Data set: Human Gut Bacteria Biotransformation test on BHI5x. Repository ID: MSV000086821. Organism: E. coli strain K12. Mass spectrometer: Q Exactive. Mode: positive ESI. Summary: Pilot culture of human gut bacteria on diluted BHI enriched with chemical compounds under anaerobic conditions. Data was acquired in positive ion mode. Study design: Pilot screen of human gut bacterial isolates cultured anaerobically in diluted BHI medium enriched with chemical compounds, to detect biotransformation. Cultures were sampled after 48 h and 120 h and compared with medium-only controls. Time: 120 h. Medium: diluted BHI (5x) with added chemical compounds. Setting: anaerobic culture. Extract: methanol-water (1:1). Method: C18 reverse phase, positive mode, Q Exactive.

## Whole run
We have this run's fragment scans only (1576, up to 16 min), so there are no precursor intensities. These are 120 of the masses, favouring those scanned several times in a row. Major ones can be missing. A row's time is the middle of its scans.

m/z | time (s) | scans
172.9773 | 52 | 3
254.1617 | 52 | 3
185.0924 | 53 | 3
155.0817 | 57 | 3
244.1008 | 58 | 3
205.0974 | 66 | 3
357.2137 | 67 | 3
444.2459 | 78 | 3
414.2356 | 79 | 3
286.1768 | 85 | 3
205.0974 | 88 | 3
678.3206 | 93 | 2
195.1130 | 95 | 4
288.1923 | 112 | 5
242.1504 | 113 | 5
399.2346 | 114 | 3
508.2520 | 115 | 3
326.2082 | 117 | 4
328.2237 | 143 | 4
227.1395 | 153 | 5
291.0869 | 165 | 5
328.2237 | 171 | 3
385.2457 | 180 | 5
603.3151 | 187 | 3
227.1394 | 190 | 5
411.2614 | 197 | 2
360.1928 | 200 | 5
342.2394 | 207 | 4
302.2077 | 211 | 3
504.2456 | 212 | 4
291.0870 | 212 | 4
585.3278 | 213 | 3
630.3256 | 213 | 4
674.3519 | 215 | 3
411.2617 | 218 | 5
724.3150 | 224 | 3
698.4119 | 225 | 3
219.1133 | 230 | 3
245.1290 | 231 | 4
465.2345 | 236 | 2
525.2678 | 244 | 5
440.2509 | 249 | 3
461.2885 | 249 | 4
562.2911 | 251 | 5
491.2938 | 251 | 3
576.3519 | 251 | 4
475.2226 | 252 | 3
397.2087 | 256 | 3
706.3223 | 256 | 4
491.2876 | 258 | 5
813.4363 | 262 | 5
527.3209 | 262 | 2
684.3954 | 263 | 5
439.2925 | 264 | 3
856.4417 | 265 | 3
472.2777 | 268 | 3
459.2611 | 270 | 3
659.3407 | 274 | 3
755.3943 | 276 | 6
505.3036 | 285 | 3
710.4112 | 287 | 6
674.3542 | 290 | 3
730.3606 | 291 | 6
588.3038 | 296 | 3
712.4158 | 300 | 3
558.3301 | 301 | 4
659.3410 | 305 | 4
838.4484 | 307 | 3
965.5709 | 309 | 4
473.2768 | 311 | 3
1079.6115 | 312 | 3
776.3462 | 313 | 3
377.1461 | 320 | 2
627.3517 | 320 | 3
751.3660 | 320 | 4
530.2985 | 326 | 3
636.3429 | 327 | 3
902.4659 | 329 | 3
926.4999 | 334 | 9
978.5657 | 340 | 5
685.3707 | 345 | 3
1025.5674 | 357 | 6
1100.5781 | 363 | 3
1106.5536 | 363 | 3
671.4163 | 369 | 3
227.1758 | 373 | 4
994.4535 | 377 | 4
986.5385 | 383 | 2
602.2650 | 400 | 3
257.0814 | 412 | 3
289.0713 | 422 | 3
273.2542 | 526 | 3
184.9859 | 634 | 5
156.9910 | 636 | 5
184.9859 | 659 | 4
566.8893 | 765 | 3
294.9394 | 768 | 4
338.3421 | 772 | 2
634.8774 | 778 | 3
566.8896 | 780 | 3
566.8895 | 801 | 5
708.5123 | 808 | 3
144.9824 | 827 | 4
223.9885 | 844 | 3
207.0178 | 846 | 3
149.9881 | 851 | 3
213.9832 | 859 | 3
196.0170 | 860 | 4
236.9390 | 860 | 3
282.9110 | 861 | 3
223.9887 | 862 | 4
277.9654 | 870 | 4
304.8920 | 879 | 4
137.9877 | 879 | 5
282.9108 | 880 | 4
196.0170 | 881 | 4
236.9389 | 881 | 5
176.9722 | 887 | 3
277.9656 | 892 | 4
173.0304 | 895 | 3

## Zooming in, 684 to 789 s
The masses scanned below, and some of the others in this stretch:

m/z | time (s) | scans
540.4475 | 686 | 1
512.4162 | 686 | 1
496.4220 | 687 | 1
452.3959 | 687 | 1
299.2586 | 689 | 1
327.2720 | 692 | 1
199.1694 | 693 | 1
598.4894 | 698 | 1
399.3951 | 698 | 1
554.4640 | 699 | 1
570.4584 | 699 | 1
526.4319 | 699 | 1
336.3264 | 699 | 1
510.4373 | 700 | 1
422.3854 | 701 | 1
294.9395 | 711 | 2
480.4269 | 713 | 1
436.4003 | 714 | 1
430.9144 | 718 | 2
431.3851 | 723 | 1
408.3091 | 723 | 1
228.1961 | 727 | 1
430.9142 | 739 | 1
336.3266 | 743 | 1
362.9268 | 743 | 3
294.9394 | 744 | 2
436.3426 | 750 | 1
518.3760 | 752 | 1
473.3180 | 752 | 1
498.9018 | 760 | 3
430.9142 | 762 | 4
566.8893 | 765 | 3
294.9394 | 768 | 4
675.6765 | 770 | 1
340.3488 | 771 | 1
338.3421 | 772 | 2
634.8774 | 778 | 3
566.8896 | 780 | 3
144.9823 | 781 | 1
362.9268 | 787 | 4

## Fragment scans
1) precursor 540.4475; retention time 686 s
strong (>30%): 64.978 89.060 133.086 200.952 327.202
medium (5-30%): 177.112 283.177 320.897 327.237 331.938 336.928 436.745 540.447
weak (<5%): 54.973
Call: Tentatively CCCCCCCCCCCCCCOCCOCCOCCOCCOCCOCCOCCO or a related isomer (C28H58O8, [M+NH4]+). (p = 0.56). Likely class: Organooxygen compounds. A better scan would help confirm this.
Peaks: 327.202 = C14H31O8+ | 540.447 = C28H62NO8+ precursor

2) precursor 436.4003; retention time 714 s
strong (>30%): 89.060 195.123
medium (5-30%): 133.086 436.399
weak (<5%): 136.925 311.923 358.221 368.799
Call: Tentatively 2-[2-[2-(2-hexadecoxyethoxy)ethoxy]ethoxy]ethanol, CCCCCCCCCCCCCCCCOCCOCCOCCOCCO or a related isomer (C24H50O5, [M+NH4]+). (p = 0.51). Likely class: Organooxygen compounds.
Peaks: 195.123 = C8H19O5+ | 436.399 = C24H54NO5+ precursor

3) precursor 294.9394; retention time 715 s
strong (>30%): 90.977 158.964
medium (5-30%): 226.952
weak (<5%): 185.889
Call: Reads as salt cluster ion. (p = 0.80)

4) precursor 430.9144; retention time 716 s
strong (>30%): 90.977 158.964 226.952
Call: Reads as salt cluster ion. (p = 0.84)

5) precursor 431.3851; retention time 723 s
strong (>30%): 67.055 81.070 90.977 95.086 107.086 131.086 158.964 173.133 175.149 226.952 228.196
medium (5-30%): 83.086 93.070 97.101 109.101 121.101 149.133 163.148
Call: By mass alone: 173.133 C13H17+, 163.148 C12H19+, 149.133 C11H17+, 131.086 C10H11+, 121.101 C9H13+, 109.101 C8H13+, 107.086 C8H11+, 97.101 C7H13+, 95.086 C7H11+, 93.070 C7H9+, 83.086 C6H11+, 81.070 C6H9+, 67.055 C5H7+. No formula scored well. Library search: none.

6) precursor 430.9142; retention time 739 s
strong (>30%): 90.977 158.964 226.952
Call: Reads as salt cluster ion. (p = 0.84)

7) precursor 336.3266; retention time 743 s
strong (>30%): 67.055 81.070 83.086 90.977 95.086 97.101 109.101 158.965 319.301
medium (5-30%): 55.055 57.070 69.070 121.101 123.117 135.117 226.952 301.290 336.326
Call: Ion formula C22H42NO+; adduct and structure open. (p = 0.97).
Peaks: 55.055 = C4H7+ | 57.070 = C4H9+ | 67.055 = C5H7+ | 69.070 = C5H9+ | 81.070 = C6H9+ | 83.086 = C6H11+ | 95.086 = C7H11+ | 97.101 = C7H13+ | 109.101 = C8H13+ | 121.101 = C9H13+ | 123.117 = C9H15+ | 135.117 = C10H15+ | 301.290 = C22H37+ (H2O + NH3 lost) | 319.301 = C22H39O+ (NH3 lost) | 336.326 = C22H42NO+ precursor

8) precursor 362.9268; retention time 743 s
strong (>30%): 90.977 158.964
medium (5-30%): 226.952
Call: Reads as salt cluster ion. (p = 0.80)

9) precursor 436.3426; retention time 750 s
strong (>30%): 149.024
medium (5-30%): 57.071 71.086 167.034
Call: C26H46NO4+; most likely C26H42O4 as [M+NH4]+. No structure assigned. (p = 0.93). Likely class: Benzene and substituted derivatives.
Possible structures for C26H42O4 [M+NH4]+ (probability): Dinonyl phthalate, CCCCCCCCCOC(=O)c1ccccc1C(=O)OCCCCCCCCC (11%) | Octyl decyl phthalate, CCCCCCCCCCOC(=O)c1ccccc1C(=O)OCCCCCCCC (5%) | 1-O-heptyl 2-O-undecyl benzene-1,2-dicarboxylate, CCCCCCCCCCCOC(=O)c1ccccc1C(=O)OCCCCCCC (4%) | bis(2-ethylheptyl) benzene-1,2-dicarboxylate, CCCCCC(CC)COC(=O)c1ccccc1C(=O)OCC(CC)CCCCC (3%) | other (77%)
Peaks: 57.071 = C4H9+ | 71.086 = C5H11+ | 149.024 = C8H5O3+ | 167.034 = C8H7O4+

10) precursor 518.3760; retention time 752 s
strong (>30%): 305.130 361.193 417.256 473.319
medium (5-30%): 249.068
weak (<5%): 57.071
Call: Mass differences fit C2H7N to 473.319. Candidate ion formulas, none certain: C31H53NO3P+ 0.18. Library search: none.

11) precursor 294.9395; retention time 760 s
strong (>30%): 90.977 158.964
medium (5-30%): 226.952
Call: Reads as salt cluster ion. (p = 0.80)

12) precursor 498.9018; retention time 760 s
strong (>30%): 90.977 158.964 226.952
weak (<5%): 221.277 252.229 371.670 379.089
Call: Reads as salt cluster ion. (p = 0.96)

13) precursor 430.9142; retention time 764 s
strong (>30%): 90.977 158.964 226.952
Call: Reads as salt cluster ion. (p = 0.84)

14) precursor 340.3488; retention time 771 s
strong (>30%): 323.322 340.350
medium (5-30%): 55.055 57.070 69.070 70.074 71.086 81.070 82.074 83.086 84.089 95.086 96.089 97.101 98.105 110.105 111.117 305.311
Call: Ion formula probably C22H44NO+. What was isolated is the M+2 isotope of that ion.

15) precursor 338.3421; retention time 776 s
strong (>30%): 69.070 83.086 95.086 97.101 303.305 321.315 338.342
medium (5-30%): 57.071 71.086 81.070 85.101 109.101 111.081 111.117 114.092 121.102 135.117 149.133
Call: C22H44NO+; most likely C22H43NO as [M+H]+. No structure assigned. (p = 0.94). Likely class: Fatty Acyls.
Peaks: 57.071 = C4H9+ | 69.070 = C5H9+ | 71.086 = C5H11+ | 81.070 = C6H9+ | 83.086 = C6H11+ | 85.101 = C6H13+ | 95.086 = C7H11+ | 97.101 = C7H13+ | 109.101 = C8H13+ | 111.081 = C7H11O+ | 111.117 = C8H15+ | 114.092 = C6H12NO+ | 121.102 = C9H13+ | 135.117 = C10H15+ | 149.133 = C11H17+ | 303.305 = C22H39+ (H2O + NH3 lost) | 321.315 = C22H41O+ (NH3 lost) | 338.342 = C22H44NO+ precursor

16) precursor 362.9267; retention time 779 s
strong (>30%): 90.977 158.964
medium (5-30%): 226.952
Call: Reads as salt cluster ion. (p = 0.80)

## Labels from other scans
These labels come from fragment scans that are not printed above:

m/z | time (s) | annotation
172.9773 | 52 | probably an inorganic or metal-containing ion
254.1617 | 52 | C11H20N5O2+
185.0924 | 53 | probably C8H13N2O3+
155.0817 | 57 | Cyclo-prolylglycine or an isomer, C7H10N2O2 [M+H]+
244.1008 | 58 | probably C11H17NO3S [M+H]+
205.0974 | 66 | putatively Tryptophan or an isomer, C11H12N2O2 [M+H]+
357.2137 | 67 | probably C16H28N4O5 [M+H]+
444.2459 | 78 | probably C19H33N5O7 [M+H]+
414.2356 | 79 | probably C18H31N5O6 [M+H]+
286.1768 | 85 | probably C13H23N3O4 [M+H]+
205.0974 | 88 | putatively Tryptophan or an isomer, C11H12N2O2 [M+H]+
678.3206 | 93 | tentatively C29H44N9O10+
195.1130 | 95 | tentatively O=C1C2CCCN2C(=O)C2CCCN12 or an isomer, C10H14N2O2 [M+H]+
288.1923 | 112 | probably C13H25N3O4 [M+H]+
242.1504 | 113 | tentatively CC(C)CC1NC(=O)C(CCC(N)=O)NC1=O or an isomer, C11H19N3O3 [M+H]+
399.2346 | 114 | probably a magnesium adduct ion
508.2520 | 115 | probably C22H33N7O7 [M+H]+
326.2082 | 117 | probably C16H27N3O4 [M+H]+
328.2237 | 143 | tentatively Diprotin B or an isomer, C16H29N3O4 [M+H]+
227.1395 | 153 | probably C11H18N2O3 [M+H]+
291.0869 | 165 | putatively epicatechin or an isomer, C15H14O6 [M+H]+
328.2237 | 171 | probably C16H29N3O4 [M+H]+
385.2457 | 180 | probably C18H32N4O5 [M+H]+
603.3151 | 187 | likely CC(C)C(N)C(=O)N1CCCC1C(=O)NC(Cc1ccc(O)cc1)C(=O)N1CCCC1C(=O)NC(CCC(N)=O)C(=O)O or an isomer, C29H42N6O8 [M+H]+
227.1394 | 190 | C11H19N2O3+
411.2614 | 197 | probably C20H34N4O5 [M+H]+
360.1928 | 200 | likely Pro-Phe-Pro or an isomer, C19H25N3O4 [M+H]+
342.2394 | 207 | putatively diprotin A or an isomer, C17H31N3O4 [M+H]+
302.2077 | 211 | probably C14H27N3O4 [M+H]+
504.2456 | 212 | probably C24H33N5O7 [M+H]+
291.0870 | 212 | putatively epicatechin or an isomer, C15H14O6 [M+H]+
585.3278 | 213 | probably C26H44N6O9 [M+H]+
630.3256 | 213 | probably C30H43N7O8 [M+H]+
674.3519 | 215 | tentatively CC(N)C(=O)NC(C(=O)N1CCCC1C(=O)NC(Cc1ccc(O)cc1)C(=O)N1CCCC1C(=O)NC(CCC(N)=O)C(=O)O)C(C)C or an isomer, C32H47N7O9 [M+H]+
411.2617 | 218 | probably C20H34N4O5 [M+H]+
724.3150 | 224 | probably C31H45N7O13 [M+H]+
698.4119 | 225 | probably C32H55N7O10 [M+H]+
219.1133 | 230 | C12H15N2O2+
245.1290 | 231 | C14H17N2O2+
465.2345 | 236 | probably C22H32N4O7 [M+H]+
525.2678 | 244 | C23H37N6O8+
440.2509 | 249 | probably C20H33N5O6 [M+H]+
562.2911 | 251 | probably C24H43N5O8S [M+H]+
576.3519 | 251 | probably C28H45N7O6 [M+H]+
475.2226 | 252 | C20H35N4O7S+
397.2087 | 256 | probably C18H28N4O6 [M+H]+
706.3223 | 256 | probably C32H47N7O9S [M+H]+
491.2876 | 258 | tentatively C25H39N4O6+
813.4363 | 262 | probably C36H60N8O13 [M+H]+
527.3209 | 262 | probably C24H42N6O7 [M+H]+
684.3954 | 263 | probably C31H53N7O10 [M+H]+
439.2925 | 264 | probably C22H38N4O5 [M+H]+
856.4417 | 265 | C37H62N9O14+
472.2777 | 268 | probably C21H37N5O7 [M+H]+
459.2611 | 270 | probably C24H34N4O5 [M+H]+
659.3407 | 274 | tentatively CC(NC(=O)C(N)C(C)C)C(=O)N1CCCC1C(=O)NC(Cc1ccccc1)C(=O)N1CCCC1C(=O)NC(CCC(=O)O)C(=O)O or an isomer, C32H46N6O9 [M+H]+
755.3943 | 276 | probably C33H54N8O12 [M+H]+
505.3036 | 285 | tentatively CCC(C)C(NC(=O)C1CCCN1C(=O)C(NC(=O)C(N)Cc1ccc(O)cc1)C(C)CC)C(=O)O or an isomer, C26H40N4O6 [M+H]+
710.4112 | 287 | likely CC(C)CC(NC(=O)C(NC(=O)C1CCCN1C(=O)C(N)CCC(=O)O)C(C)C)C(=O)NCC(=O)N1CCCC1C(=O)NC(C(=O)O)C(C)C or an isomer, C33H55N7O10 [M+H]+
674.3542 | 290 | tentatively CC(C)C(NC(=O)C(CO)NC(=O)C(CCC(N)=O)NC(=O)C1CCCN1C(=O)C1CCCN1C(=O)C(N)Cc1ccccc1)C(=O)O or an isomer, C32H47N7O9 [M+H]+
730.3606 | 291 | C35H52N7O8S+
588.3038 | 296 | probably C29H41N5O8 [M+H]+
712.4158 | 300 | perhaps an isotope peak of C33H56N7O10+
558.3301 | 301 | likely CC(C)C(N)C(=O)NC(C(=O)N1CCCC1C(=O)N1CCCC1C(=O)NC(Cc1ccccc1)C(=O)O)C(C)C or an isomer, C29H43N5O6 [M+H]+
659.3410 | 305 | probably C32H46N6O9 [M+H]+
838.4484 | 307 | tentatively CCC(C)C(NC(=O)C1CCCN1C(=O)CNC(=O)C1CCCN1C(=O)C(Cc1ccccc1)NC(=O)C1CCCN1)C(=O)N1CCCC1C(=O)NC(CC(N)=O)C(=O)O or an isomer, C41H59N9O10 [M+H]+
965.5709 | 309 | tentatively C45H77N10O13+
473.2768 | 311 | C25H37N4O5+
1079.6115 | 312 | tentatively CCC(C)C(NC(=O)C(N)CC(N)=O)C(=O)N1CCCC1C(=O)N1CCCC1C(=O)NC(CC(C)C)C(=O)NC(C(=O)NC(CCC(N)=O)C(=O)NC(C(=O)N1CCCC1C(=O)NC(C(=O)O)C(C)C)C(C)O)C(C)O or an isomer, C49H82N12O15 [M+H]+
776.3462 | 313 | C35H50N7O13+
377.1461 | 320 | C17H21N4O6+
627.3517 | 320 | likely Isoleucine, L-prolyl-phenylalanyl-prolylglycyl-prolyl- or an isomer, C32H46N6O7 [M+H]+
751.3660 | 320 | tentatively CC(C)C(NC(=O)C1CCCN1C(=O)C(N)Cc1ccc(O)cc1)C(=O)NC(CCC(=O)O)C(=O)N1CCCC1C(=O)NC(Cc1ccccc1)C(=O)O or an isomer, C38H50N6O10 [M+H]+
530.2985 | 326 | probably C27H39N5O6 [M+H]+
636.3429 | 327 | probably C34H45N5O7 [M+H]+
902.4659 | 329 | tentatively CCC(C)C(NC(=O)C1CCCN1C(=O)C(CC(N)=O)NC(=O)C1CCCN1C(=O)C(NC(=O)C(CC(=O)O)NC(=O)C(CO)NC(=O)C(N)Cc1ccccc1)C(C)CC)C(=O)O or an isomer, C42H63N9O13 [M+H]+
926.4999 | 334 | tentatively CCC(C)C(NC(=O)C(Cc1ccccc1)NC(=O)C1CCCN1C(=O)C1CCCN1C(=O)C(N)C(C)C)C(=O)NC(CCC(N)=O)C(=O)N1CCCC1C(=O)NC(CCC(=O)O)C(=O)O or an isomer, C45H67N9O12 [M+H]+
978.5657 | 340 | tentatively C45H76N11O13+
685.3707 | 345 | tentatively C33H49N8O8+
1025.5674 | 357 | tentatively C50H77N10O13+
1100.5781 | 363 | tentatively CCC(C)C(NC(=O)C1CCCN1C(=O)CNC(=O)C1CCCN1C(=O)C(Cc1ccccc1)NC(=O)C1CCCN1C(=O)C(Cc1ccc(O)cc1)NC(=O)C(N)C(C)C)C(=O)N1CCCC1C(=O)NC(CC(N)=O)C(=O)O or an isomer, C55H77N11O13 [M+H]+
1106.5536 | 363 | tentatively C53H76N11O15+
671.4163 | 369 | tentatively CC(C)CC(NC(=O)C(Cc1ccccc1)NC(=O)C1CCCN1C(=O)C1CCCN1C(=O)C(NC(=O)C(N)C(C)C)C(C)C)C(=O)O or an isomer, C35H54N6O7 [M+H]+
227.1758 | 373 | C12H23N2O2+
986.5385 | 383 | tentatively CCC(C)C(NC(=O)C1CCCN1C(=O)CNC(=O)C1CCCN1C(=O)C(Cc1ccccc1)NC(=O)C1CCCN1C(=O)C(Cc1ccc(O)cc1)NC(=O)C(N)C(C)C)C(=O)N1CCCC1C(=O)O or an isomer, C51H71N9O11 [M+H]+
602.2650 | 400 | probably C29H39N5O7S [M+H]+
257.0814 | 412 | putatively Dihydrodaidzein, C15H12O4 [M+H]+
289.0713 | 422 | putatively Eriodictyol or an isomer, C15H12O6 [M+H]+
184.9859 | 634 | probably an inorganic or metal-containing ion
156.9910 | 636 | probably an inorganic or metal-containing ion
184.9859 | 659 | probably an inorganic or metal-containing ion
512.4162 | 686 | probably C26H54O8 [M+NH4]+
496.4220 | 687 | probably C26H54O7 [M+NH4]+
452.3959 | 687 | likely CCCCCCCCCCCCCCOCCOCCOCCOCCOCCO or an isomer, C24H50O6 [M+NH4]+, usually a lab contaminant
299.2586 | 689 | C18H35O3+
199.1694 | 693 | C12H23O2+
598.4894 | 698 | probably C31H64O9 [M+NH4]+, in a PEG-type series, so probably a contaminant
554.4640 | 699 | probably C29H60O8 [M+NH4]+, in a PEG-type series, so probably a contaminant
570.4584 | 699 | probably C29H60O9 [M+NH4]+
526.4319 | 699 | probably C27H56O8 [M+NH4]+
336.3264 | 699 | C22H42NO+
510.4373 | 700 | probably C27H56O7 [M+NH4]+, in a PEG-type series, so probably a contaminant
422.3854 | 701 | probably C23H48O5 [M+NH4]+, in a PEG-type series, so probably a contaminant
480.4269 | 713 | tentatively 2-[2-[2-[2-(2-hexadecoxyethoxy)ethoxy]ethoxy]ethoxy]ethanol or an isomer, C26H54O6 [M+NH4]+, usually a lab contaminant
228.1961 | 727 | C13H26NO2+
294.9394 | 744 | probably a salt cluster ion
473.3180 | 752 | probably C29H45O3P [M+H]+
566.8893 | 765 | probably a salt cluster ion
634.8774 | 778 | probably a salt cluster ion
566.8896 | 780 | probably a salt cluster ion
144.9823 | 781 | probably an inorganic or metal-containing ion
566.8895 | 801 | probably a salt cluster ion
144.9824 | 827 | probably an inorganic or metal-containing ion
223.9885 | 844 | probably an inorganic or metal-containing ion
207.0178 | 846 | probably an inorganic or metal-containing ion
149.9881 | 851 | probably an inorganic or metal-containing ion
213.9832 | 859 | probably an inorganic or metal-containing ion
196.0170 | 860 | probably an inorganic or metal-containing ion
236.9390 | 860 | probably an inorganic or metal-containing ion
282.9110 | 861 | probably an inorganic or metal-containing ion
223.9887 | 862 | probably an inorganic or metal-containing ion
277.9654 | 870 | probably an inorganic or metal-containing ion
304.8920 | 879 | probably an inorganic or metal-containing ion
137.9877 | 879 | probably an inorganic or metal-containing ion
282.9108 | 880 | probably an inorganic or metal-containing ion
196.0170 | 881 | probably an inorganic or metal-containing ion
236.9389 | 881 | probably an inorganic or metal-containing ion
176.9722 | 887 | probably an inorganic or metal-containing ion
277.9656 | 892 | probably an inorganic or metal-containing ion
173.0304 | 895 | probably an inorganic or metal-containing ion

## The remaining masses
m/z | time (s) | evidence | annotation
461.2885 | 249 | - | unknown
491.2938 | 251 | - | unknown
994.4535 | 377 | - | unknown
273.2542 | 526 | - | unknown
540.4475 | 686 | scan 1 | tentatively CCCCCCCCCCCCCCOCCOCCOCCOCCOCCOCCOCCO or an isomer, C28H58O8 [M+NH4]+, usually a lab contaminant
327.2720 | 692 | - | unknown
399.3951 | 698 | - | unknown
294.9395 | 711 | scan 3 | probably a salt cluster ion
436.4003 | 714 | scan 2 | tentatively 2-[2-[2-(2-hexadecoxyethoxy)ethoxy]ethoxy]ethanol or an isomer, C24H50O5 [M+NH4]+, usually a lab contaminant
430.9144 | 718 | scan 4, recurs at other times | probably a salt cluster ion (perhaps background, or a peak's tail)
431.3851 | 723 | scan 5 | unknown
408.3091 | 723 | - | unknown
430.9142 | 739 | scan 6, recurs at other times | probably a salt cluster ion (perhaps background, or a peak's tail)
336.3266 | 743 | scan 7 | C22H42NO+
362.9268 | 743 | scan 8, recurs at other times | probably a salt cluster ion (perhaps background, or a peak's tail)
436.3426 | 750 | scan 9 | probably C26H42O4 [M+NH4]+
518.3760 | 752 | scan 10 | unknown
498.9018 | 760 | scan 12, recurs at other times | probably a salt cluster ion (perhaps background, or a peak's tail)
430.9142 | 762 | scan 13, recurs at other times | probably a salt cluster ion (perhaps background, or a peak's tail)
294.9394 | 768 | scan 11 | probably a salt cluster ion
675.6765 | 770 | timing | probably [2M+H]+ of the molecule that gives 338.3421 (C22H43NO)
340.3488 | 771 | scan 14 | perhaps an isotope peak of C22H44NO+
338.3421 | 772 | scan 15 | probably C22H43NO [M+H]+
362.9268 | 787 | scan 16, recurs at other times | probably a salt cluster ion (perhaps background, or a peak's tail)
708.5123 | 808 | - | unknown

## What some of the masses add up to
- At 772 s, 2 masses probably come from one molecule, C22H43NO: 338.3421 [M+H]+ and 675.6765 [2M+H]+.